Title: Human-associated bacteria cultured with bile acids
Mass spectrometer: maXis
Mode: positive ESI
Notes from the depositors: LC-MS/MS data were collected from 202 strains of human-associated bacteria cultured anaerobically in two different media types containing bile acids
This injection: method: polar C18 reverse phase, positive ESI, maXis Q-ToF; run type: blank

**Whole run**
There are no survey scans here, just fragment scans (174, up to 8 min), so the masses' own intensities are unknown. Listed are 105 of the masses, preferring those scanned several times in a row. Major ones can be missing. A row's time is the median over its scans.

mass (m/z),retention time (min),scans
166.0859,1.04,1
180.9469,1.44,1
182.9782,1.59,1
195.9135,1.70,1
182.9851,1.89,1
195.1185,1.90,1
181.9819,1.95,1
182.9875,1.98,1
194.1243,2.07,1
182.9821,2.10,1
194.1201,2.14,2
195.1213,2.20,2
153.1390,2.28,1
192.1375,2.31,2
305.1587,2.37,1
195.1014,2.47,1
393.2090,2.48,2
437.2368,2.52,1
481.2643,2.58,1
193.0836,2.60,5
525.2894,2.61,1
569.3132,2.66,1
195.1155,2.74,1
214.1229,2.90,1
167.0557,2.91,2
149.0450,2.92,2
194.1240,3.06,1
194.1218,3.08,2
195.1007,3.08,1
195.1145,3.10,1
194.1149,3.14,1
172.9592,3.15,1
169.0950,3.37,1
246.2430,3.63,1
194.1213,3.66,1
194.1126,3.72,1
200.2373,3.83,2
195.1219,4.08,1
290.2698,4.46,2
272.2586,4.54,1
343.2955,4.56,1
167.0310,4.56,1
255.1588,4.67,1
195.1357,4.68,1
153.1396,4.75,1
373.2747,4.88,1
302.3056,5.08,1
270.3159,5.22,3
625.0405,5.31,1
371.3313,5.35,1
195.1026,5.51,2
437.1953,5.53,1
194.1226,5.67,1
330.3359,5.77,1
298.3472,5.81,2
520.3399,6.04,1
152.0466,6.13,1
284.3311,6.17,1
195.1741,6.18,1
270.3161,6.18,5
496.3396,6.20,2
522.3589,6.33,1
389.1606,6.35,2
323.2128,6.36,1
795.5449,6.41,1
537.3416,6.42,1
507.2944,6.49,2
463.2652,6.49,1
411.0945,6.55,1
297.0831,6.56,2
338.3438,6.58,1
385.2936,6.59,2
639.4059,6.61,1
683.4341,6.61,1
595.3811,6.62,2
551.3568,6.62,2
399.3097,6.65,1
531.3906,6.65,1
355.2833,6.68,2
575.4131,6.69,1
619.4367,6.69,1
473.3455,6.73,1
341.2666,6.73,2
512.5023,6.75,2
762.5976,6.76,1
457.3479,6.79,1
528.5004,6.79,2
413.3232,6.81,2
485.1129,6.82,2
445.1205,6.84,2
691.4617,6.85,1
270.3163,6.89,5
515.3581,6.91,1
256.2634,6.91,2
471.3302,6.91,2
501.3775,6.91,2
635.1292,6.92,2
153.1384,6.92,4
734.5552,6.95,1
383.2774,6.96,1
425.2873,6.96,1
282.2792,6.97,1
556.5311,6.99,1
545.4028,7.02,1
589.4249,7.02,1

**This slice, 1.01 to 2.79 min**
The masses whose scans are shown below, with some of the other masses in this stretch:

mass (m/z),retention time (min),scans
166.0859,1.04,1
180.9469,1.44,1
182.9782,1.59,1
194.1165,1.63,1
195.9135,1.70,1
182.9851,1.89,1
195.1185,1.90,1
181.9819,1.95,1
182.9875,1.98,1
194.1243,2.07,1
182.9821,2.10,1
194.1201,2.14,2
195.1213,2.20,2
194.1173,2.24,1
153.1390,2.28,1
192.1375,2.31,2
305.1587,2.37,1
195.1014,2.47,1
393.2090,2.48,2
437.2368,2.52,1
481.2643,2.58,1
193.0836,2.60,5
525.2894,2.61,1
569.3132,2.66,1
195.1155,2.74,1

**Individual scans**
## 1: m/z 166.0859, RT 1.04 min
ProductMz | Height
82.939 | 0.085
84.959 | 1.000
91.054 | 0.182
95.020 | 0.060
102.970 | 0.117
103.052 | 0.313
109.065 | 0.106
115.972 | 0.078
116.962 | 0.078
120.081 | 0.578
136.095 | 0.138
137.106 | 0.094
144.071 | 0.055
Ion formula C9H12NO2+; adduct and structure open. This scan alone may not settle the call. Much of the strong signal is not assigned to this ion.

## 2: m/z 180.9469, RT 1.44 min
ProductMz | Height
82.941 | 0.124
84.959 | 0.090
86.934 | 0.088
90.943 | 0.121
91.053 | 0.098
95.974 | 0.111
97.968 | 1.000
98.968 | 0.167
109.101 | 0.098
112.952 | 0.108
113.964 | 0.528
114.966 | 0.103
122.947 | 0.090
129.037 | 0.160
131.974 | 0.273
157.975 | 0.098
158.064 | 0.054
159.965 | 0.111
Likely inorganic or metal-containing ion.

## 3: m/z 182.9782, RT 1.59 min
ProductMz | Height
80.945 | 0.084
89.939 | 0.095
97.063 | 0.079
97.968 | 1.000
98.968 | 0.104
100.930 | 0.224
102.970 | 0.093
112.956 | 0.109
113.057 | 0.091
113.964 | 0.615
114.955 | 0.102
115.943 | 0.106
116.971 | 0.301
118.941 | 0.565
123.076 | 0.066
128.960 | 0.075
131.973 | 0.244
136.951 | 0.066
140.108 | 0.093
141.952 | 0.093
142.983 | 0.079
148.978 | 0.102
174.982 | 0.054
Likely inorganic or metal-containing ion.

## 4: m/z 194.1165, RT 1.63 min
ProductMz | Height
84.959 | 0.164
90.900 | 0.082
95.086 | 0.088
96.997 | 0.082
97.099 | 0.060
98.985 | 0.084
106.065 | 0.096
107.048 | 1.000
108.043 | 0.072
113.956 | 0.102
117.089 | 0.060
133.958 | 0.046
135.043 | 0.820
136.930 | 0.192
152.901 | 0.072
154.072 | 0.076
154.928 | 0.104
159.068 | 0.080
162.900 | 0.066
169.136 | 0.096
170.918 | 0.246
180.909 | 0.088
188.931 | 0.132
Ion formula C11H16NO2+; adduct and structure open. This scan alone may not settle the call.

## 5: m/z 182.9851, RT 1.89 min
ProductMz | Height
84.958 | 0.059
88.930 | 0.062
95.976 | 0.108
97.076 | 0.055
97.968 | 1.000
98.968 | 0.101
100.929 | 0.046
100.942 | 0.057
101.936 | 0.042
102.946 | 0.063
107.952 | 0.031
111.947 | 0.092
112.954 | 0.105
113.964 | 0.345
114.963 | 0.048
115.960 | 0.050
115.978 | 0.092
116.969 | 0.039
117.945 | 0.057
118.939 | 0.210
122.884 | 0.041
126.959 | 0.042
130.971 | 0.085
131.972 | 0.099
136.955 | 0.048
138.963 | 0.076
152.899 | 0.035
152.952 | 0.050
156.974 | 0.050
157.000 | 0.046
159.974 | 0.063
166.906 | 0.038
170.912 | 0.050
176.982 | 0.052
Likely inorganic or metal-containing ion.

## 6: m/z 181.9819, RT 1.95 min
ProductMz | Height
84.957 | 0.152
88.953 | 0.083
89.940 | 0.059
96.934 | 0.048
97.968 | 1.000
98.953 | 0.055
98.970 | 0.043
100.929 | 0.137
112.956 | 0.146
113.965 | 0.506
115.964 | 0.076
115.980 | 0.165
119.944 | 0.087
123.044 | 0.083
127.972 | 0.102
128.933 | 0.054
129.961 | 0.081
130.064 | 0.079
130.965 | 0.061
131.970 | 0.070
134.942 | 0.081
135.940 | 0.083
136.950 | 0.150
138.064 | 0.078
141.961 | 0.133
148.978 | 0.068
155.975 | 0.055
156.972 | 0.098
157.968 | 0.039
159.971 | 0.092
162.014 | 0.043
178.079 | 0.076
Likely inorganic or metal-containing ion.

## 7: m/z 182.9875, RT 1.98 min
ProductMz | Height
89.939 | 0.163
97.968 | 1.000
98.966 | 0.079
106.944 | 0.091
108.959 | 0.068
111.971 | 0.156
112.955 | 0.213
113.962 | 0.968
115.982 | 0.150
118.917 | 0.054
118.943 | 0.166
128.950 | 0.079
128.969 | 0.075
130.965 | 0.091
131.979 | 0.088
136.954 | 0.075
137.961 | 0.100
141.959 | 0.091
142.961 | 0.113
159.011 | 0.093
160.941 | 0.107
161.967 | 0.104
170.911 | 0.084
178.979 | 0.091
Likely inorganic or metal-containing ion.

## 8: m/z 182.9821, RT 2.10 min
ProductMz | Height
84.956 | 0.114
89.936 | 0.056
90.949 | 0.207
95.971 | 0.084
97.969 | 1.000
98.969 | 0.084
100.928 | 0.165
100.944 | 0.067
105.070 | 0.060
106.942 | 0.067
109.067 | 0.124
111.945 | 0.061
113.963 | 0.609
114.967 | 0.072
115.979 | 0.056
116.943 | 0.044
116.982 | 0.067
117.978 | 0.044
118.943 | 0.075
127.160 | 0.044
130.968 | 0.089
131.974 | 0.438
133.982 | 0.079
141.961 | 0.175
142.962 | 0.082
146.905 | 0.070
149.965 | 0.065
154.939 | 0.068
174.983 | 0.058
Likely inorganic or metal-containing ion.

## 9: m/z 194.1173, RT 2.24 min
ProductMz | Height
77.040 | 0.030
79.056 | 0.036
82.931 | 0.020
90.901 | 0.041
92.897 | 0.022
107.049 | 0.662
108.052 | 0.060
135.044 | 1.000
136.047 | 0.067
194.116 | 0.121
Ion formula C11H16NO2+; adduct and structure open. This scan alone may not settle the call.
Peaks:
107.049: C7H7O+
135.044: C8H7O2+
194.116: C11H16NO2+ precursor

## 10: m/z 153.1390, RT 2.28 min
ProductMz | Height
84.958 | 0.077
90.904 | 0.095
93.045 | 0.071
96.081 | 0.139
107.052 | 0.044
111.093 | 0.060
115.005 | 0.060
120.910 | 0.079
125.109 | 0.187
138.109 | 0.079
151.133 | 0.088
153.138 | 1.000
Ion formula C9H17N2+; adduct and structure open.

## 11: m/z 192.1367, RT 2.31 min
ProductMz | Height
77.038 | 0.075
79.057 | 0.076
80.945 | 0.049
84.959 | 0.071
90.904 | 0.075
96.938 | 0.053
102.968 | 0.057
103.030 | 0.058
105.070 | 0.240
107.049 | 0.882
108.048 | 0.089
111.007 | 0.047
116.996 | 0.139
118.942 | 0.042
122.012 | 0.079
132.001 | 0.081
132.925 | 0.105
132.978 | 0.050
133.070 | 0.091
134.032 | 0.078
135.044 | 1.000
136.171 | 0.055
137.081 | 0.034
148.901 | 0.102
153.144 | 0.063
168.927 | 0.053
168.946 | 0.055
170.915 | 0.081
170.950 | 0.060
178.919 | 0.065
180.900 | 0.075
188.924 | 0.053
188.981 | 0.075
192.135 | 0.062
Low-mass fragments fit 105.070 C8H9+, 77.038 C6H5+. Formula: undetermined. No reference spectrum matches.

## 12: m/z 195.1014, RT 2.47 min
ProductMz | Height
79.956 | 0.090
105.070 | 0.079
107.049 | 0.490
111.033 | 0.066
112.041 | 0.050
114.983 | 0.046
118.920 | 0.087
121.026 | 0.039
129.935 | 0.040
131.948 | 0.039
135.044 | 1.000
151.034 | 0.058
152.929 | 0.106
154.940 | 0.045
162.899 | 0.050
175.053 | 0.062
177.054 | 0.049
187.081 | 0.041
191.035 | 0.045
C11H15O3+; most likely C11H14O3 as [M+H]+. No structure assigned. This scan alone may not settle the call.
Peaks:
105.070: C8H9+
107.049: C7H7O+
135.044: C8H7O2+

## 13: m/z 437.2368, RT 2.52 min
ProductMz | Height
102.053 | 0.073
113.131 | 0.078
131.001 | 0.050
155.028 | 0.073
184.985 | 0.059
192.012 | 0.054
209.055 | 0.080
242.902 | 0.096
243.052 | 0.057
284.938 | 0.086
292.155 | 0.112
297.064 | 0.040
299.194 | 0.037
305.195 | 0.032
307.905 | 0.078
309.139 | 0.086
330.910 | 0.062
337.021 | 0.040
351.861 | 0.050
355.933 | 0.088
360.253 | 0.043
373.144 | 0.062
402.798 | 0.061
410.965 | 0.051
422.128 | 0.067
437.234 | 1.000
Ion formula C19H34N4NaO6+; adduct and structure open. This ion alone may not settle the call.

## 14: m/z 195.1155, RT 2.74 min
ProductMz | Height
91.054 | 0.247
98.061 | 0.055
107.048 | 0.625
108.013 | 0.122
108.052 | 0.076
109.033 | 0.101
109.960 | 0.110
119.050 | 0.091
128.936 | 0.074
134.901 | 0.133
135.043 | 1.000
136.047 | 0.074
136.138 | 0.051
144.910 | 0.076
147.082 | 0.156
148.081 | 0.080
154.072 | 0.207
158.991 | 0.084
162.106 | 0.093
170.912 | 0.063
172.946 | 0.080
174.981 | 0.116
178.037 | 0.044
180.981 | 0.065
Low-mass fragments fit 91.054 C7H7+. Formula: undetermined. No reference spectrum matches.

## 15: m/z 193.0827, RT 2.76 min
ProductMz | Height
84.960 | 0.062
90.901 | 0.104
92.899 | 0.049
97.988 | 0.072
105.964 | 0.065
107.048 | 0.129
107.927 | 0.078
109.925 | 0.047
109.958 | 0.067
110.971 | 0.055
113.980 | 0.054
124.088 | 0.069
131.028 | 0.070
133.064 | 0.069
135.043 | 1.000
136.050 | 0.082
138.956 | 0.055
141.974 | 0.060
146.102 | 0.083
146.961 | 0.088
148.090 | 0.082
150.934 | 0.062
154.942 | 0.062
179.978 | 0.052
Tentative composition C9H14NaO3+. This ion alone may not settle the call.

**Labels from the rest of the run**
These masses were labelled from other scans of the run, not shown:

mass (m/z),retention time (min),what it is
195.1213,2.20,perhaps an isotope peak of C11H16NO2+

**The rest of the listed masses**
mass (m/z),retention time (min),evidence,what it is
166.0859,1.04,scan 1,probably C9H12NO2+ (the spectrum may be mixed)
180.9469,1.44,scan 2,probably an inorganic or metal-containing ion
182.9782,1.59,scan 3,probably an inorganic or metal-containing ion
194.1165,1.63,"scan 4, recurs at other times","probably C11H16NO2+ (perhaps background, or a peak's tail)"
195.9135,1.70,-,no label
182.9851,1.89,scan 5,probably an inorganic or metal-containing ion
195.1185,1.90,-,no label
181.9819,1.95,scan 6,probably an inorganic or metal-containing ion
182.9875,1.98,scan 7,probably an inorganic or metal-containing ion
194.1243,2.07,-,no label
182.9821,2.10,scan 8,probably an inorganic or metal-containing ion
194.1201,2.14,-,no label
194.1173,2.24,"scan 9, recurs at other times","probably C11H16NO2+ (perhaps background, or a peak's tail)"
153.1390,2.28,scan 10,probably C9H17N2+
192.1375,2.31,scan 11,no label
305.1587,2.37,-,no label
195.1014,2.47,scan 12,probably C11H14O3 [M+H]+
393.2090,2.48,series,"probably an ethoxylated polymer, one of a series 44.026 Da apart in neutral mass"
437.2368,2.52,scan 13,probably C19H34N4NaO6+
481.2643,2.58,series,"probably an ethoxylated polymer, one of a series 44.026 Da apart in neutral mass"
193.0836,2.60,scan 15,tentatively C9H14NaO3+
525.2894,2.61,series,"probably an ethoxylated polymer, one of a series 44.026 Da apart in neutral mass"
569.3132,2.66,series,"probably an ethoxylated polymer, one of a series 44.026 Da apart in neutral mass"
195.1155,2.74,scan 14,no label